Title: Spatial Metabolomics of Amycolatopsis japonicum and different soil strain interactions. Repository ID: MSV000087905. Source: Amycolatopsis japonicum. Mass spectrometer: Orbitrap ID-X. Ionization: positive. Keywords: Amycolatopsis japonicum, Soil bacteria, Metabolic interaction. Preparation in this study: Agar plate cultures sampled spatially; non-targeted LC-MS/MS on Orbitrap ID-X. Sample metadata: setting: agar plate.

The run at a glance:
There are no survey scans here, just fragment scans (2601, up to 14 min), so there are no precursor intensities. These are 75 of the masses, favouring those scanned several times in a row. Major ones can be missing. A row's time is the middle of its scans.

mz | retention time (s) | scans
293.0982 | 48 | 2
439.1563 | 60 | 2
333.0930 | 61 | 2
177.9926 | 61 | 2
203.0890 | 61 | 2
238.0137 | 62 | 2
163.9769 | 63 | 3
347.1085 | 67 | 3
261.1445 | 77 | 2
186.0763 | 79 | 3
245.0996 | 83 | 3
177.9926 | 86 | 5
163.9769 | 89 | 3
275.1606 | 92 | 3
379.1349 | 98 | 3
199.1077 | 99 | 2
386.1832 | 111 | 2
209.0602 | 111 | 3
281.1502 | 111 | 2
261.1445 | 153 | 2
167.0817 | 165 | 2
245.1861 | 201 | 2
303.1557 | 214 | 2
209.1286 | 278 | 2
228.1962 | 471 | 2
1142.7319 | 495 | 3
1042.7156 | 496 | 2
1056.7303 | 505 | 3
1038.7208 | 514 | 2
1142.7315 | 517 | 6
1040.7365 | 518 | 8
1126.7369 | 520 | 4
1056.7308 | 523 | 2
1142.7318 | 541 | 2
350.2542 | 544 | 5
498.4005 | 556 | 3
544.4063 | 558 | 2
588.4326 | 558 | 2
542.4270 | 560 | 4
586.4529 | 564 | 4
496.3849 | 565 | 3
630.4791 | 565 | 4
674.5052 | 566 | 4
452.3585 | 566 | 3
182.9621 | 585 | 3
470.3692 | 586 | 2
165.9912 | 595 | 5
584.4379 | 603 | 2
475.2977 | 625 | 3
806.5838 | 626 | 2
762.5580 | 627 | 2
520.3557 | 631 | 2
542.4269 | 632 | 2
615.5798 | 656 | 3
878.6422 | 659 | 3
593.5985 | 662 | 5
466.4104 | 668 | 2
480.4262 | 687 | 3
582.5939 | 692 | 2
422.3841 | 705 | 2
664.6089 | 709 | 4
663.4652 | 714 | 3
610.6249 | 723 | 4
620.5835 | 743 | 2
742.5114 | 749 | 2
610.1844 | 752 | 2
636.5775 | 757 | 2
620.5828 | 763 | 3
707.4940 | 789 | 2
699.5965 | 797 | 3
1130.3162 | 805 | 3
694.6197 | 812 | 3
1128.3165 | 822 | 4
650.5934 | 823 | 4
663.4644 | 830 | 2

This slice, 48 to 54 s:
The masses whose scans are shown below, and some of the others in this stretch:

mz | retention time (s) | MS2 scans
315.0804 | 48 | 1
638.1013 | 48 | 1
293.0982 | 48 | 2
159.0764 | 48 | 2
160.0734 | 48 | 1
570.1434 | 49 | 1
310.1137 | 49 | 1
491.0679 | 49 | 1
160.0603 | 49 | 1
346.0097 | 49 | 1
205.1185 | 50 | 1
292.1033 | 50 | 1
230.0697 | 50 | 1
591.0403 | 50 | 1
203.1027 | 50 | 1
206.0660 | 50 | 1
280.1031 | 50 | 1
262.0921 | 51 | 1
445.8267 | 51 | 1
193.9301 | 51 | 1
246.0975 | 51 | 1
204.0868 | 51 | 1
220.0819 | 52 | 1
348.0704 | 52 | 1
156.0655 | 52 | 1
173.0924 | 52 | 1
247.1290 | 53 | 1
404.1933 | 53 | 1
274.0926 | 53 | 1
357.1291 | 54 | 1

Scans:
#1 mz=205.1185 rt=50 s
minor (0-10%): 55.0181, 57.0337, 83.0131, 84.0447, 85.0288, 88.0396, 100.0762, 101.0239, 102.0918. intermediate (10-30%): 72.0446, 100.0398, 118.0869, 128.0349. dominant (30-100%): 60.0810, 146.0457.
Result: Ion formula C8H17N2O4+; adduct and structure open. (p = 0.98).
Peaks:
- 128.0349: C5H6NO3+
- 118.0869: C5H12NO2+
- 102.0918: C5H12NO+
- 101.0239: C4H5O3+
- 100.0398: C4H6NO2+
- 85.0288: C4H5O2+
- 84.0447: C4H6NO+
- 83.0131: C4H3O2+
- 72.0446: C3H6NO+
- 60.0810: C3H10N+
- 57.0337: C3H5O+

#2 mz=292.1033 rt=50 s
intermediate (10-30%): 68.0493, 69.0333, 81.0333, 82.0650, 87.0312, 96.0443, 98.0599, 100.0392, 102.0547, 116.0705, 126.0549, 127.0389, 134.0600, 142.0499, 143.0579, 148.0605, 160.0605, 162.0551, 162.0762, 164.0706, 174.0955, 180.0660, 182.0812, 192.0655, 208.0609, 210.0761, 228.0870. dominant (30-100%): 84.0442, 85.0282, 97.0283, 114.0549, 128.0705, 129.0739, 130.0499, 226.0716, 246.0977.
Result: Ion formula C11H18NO8+; adduct and structure open. (p = 0.98).
Peaks:
- 246.0977: C10H16NO6+
- 228.0870: C10H14NO5+
- 226.0716: C10H12NO5+
- 210.0761: C10H12NO4+
- 208.0609: C10H10NO4+
- 192.0655: C10H10NO3+
- 182.0812: C9H12NO3+
- 180.0660: C9H10NO3+
- 164.0706: C9H10NO2+
- 162.0762: C6H12NO4+
- 162.0551: C9H8NO2+
- 160.0605: C6H10NO4+
- 148.0605: C5H10NO4+
- 142.0499: C6H8NO3+
- 134.0600: C8H8NO+
- 130.0499: C5H8NO3+
- 128.0705: C6H10NO2+
- 127.0389: C6H7O3+
- 126.0549: C6H8NO2+
- 116.0705: C5H10NO2+
- 114.0549: C5H8NO2+
- 102.0547: C4H8NO2+
- 100.0392: C4H6NO2+
- 98.0599: C5H8NO+
- 97.0283: C5H5O2+
- 96.0443: C5H6NO+
- 85.0282: C4H5O2+
- 84.0442: C4H6NO+
- 82.0650: C5H8N+
- 81.0333: C5H5O+
- 69.0333: C4H5O+
- 68.0493: C4H6N+

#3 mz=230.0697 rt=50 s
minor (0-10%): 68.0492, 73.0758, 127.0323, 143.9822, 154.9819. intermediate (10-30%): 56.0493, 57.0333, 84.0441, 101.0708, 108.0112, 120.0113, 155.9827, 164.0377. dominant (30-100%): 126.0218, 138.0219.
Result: C6H15NO6S, [M+H]+: TES or an isomer (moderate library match). O=S(=O)(O)CCNC(CO)(CO)CO.
Peaks:
- 164.0377: C5H10NO3S+
- 138.0219: C3H8NO3S+
- 126.0218: C2H8NO3S+
- 120.0113: C3H6NO2S+
- 108.0112: C2H6NO2S+
- 57.0333: C3H5O+
- 56.0493: C3H6N+

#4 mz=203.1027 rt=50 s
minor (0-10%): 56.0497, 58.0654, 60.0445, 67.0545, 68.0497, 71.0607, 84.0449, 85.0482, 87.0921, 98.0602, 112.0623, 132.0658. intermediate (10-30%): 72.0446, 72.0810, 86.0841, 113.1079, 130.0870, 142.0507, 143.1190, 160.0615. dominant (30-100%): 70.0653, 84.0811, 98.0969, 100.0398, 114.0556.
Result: Ion formula C8H15N2O4+; adduct and structure open. (p = 0.98).
Peaks:
- 130.0870: C6H12NO2+
- 114.0556: C5H8NO2+
- 113.1079: C6H13N2+
- 100.0398: C4H6NO2+
- 98.0969: C6H12N+
- 87.0921: C4H11N2+
- 84.0811: C5H10N+
- 72.0810: C4H10N+
- 72.0446: C3H6NO+
- 71.0607: C3H7N2+
- 70.0653: C4H8N+
- 68.0497: C4H6N+
- 60.0445: C2H6NO+
- 56.0497: C3H6N+

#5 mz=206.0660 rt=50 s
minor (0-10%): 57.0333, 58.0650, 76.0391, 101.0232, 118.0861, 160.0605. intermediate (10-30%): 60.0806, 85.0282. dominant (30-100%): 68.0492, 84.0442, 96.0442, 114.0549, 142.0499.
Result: Likely formula C7H11NO6 ([M+H]+, ion C7H12NO6+). (p = 1.00). Class: Carboxylic acids and derivatives.
Ranked candidates for C7H11NO6 [M+H]+:
- 2-(carboxymethylamino)pentanedioic acid, O=C(O)CCC(NCC(=O)O)C(=O)O (0.49)
- not listed (0.51)
Peaks:
- 160.0605: C6H10NO4+
- 142.0499: C6H8NO3+
- 118.0861: C5H12NO2+
- 114.0549: C5H8NO2+
- 101.0232: C4H5O3+
- 96.0442: C5H6NO+
- 85.0282: C4H5O2+
- 84.0442: C4H6NO+
- 68.0492: C4H6N+
- 60.0806: C3H10N+
- 58.0650: C3H8N+

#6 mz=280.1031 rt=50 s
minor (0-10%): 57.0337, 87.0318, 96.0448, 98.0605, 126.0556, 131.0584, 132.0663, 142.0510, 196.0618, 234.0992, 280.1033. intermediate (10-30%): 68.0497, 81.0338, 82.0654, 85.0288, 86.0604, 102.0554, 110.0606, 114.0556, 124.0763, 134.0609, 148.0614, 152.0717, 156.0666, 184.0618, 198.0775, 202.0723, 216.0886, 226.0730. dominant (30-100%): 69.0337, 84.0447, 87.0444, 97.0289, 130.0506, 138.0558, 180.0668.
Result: Likely formula C10H17NO8 ([M+H]+, ion C10H18NO8+). (p = 0.97).
Peaks:
- 280.1033: C10H18NO8+ (precursor)
- 132.0663: C5H10NO3+
- 130.0506: C5H8NO3+
- 126.0556: C6H8NO2+
- 124.0763: C7H10NO+
- 114.0556: C5H8NO2+
- 110.0606: C6H8NO+
- 102.0554: C4H8NO2+
- 98.0605: C5H8NO+
- 97.0289: C5H5O2+
- 96.0448: C5H6NO+
- 87.0444: C4H7O2+
- 86.0604: C4H8NO+
- 85.0288: C4H5O2+
- 84.0447: C4H6NO+
- 82.0654: C5H8N+
- 81.0338: C5H5O+
- 69.0337: C4H5O+
- 68.0497: C4H6N+
- 57.0337: C3H5O+

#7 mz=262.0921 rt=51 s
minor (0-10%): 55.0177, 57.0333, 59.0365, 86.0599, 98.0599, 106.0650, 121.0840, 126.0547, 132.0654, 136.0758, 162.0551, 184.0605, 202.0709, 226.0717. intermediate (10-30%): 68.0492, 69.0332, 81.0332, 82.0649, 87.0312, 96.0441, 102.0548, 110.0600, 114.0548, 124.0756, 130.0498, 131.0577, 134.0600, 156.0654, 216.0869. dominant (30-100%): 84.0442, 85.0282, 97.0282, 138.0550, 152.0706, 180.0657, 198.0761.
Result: Appears at about the same time as scan 6, and the two masses fit one molecule, C10H17NO8, as [M+H]+ there and [M+H-H2O]+ here. So this ion is probably C10H16NO7+.
Ranked candidates for C10H15NO7 [M+H]+:
- O=C(O)C1CCC(=O)N1CC1(O)OCC(O)C1O (in silico) (0.07)
- O=C(O)CCC(C(=O)O)N1CC(O)CC1C(=O)O (0.07)
- O=C(O)C1CCC(=O)N1CC1OC(O)C(O)C1O (in silico) (0.03)
- not listed (0.83)
Peaks:
- 216.0869: C9H14NO5+
- 202.0709: C8H12NO5+
- 198.0761: C9H12NO4+
- 184.0605: C8H10NO4+
- 180.0657: C9H10NO3+
- 162.0551: C9H8NO2+
- 156.0654: C7H10NO3+
- 152.0706: C8H10NO2+
- 138.0550: C7H8NO2+
- 136.0758: C8H10NO+
- 134.0600: C8H8NO+
- 132.0654: C5H10NO3+
- 130.0498: C5H8NO3+
- 126.0547: C6H8NO2+
- 124.0756: C7H10NO+
- 114.0548: C5H8NO2+
- 110.0600: C6H8NO+
- 106.0650: C7H8N+
- 102.0548: C4H8NO2+
- 98.0599: C5H8NO+
- 97.0282: C5H5O2+
- 96.0441: C5H6NO+
- 86.0599: C4H8NO+
- 85.0282: C4H5O2+
- 84.0442: C4H6NO+
- 82.0649: C5H8N+
- 81.0332: C5H5O+
- 69.0332: C4H5O+
- 68.0492: C4H6N+
- 57.0333: C3H5O+
- 55.0177: C3H3O+

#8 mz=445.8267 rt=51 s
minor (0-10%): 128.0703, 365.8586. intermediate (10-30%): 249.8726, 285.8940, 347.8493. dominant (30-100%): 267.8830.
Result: Likely inorganic or metal-containing ion. (p = 0.80)

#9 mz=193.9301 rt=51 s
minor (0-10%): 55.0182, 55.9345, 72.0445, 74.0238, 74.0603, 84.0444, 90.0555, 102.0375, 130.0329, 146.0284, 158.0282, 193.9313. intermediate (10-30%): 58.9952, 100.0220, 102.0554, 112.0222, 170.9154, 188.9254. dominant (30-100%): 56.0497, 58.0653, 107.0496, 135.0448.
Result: No formula scored well. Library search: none.

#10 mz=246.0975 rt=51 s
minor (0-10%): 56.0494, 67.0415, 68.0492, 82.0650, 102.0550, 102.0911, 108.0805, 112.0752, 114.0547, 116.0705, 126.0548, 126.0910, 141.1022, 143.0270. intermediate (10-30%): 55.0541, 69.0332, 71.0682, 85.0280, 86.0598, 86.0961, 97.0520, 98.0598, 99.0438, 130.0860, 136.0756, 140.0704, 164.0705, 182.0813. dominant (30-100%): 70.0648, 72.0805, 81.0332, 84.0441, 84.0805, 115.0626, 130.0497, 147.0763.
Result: Ion formula C10H16NO6+; adduct and structure open. (p = 0.99).
Peaks:
- 182.0813: C9H12NO3+
- 164.0705: C9H10NO2+
- 140.0704: C7H10NO2+
- 136.0756: C8H10NO+
- 130.0860: C6H12NO2+
- 130.0497: C5H8NO3+
- 126.0910: C7H12NO+
- 126.0548: C6H8NO2+
- 116.0705: C5H10NO2+
- 114.0547: C5H8NO2+
- 112.0752: C6H10NO+
- 108.0805: C7H10N+
- 102.0911: C5H12NO+
- 102.0550: C4H8NO2+
- 99.0438: C5H7O2+
- 98.0598: C5H8NO+
- 86.0961: C5H12N+
- 86.0598: C4H8NO+
- 85.0280: C4H5O2+
- 84.0805: C5H10N+
- 84.0441: C4H6NO+
- 82.0650: C5H8N+
- 81.0332: C5H5O+
- 72.0805: C4H10N+
- 70.0648: C4H8N+
- 69.0332: C4H5O+
- 68.0492: C4H6N+
- 56.0494: C3H6N+
- 55.0541: C4H7+

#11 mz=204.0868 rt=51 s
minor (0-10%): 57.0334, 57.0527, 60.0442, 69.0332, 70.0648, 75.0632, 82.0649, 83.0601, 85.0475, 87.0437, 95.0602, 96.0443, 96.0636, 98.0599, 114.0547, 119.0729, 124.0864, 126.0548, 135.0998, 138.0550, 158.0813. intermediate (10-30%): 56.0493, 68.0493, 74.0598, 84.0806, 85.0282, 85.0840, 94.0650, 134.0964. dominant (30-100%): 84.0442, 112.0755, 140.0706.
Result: Ion formula C8H14NO5+; adduct and structure open. This scan alone may not settle the call. (p = 0.97).
Peaks:
- 158.0813: C7H12NO3+
- 140.0706: C7H10NO2+
- 138.0550: C7H8NO2+
- 126.0548: C6H8NO2+
- 114.0547: C5H8NO2+
- 112.0755: C6H10NO+
- 98.0599: C5H8NO+
- 96.0443: C5H6NO+
- 94.0650: C6H8N+
- 85.0282: C4H5O2+
- 84.0806: C5H10N+
- 84.0442: C4H6NO+
- 74.0598: C3H8NO+
- 70.0648: C4H8N+
- 68.0493: C4H6N+
- 60.0442: C2H6NO+
- 57.0334: C3H5O+
- 56.0493: C3H6N+

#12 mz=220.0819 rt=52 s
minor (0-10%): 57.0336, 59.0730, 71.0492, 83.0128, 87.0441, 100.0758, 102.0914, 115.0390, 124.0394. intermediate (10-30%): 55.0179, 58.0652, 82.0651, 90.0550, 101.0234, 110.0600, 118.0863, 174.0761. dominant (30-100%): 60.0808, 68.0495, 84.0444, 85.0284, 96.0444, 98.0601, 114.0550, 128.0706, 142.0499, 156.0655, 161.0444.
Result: Likely formula C8H13NO6 ([M+H]+, ion C8H14NO6+). (p = 0.99).
Ranked candidates for C8H13NO6 [M+H]+:
- 2-[(2-methoxyacetyl)amino]pentanedioic acid, COCC(=O)NC(CCC(=O)O)C(=O)O (0.37)
- not listed (0.63)
Peaks:
- 174.0761: C7H12NO4+
- 161.0444: C6H9O5+
- 156.0655: C7H10NO3+
- 142.0499: C6H8NO3+
- 128.0706: C6H10NO2+
- 118.0863: C5H12NO2+
- 115.0390: C5H7O3+
- 114.0550: C5H8NO2+
- 110.0600: C6H8NO+
- 101.0234: C4H5O3+
- 100.0758: C5H10NO+
- 98.0601: C5H8NO+
- 96.0444: C5H6NO+
- 90.0550: C3H8NO2+
- 85.0284: C4H5O2+
- 84.0444: C4H6NO+
- 83.0128: C4H3O2+
- 82.0651: C5H8N+
- 68.0495: C4H6N+
- 60.0808: C3H10N+
- 58.0652: C3H8N+
- 57.0336: C3H5O+
- 55.0179: C3H3O+

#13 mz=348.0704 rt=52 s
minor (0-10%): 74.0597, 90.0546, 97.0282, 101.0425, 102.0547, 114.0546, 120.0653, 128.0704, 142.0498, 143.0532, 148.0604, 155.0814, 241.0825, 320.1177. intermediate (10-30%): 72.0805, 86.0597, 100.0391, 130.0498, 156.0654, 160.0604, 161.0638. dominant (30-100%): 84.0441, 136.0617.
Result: [M+H]+ of C10H14N5O7P; probably adenosine 5'-monophosphate, Nc1ncnc2c1ncn2C1OC(COP(=O)(O)O)C(O)C1O or a near isomer. (p = 0.76).
Ranked candidates for C10H14N5O7P [M+H]+:
- adenosine 5'-monophosphate, Nc1ncnc2c1ncn2C1OC(COP(=O)(O)O)C(O)C1O (0.26)
- 2'-Adenylic acid, Nc1ncnc2c1ncn2C1OC(CO)C(O)C1OP(=O)(O)O (0.04)
- not listed (0.70)
Peaks:
- 160.0604: C6H10NO4+
- 156.0654: C7H10NO3+
- 155.0814: C7H11N2O2+
- 148.0604: C5H10NO4+
- 142.0498: C6H8NO3+
- 136.0617: C5H6N5+
- 130.0498: C5H8NO3+
- 128.0704: C6H10NO2+
- 120.0653: C4H10NO3+
- 114.0546: C5H8NO2+
- 102.0547: C4H8NO2+
- 100.0391: C4H6NO2+
- 97.0282: C5H5O2+
- 90.0546: C3H8NO2+
- 86.0597: C4H8NO+
- 84.0441: C4H6NO+
- 72.0805: C4H10N+

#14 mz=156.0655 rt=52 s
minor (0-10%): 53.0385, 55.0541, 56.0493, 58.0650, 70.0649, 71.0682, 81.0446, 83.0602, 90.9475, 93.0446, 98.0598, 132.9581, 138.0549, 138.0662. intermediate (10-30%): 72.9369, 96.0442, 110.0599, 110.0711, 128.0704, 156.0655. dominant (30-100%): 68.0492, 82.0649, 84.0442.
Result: Ion formula C7H10NO3+; adduct and structure open. Possibly formed in the source. (p = 0.99).
Peaks:
- 156.0655: C7H10NO3+ (precursor)
- 138.0549: C7H8NO2+
- 128.0704: C6H10NO2+
- 110.0599: C6H8NO+
- 98.0598: C5H8NO+
- 96.0442: C5H6NO+
- 84.0442: C4H6NO+
- 82.0649: C5H8N+
- 70.0649: C4H8N+
- 68.0492: C4H6N+
- 56.0493: C3H6N+
- 55.0541: C4H7+
- 53.0385: C4H5+

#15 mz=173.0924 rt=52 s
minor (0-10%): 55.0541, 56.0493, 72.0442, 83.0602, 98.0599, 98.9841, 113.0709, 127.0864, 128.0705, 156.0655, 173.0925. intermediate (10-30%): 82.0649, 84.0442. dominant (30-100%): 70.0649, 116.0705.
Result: Likely formula C7H12N2O3 ([M+H]+, ion C7H13N2O3+). (p = 0.77).
Peaks:
- 173.0925: C7H13N2O3+ (precursor)
- 156.0655: C7H10NO3+
- 128.0705: C6H10NO2+
- 127.0864: C6H11N2O+
- 116.0705: C5H10NO2+
- 113.0709: C5H9N2O+
- 84.0442: C4H6NO+
- 83.0602: C4H7N2+
- 82.0649: C5H8N+
- 72.0442: C3H6NO+
- 70.0649: C4H8N+
- 56.0493: C3H6N+

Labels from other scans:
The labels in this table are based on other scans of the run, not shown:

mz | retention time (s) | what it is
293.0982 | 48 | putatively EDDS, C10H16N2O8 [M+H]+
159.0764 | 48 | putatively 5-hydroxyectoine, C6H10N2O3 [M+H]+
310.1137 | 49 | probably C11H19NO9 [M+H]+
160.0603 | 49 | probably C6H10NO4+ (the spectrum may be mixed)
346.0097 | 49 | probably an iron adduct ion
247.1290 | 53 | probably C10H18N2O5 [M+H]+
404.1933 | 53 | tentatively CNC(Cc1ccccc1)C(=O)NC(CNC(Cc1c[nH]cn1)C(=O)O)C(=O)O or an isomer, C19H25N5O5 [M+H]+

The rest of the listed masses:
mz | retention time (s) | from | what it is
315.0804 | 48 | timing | probably [M+Na]+ of the molecule that gives 293.0982 (putatively EDDS)
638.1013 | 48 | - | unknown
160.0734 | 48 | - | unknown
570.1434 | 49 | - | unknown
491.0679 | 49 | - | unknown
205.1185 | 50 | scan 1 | C8H17N2O4+
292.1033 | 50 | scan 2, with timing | probably [M+H-H2O]+ of the molecule that gives 310.1137 (C11H19NO9)
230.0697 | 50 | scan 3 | tentatively TES or an isomer, C6H15NO6S [M+H]+, usually a lab contaminant
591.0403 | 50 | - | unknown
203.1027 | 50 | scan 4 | C8H15N2O4+
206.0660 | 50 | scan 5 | probably C7H11NO6 [M+H]+
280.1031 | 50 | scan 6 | probably C10H17NO8 [M+H]+
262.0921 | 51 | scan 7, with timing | probably [M+H-H2O]+ of the molecule that gives 280.1031 (C10H17NO8)
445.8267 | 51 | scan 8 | probably an inorganic or metal-containing ion
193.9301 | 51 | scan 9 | unknown
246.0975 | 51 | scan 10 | C10H16NO6+
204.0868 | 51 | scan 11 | probably C8H14NO5+
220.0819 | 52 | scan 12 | probably C8H13NO6 [M+H]+
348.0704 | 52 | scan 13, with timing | likely adenosine 5'-monophosphate or an isomer, C10H14N5O7P [M+H]+, though it may just be [M+K]+ of the molecule that gives 310.1137 (C11H19NO9)
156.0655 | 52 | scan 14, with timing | probably [M+H-NH3]+ of the molecule that gives 173.0924 (C7H12N2O3)
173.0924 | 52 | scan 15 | probably C7H12N2O3 [M+H]+
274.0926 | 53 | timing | probably [M+H-2H2O]+ of the molecule that gives 310.1137 (C11H19NO9)
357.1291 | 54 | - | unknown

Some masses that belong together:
- At 48 s, 2 masses probably come from one molecule, putatively EDDS (C10H16N2O8): 293.0982 [M+H]+ and 315.0804 [M+Na]+.
- At 49 s, 3 masses probably come from one molecule, C11H19NO9: 310.1137 [M+H]+, 292.1033 [M+H-H2O]+ and 274.0926 [M+H-2H2O]+.
- At 50 s, 2 masses probably come from one molecule, C10H17NO8: 280.1031 [M+H]+ and 262.0921 [M+H-H2O]+.
- At 52 s, 2 masses probably come from one molecule, C7H12N2O3: 173.0924 [M+H]+ and 156.0655 [M+H-NH3]+.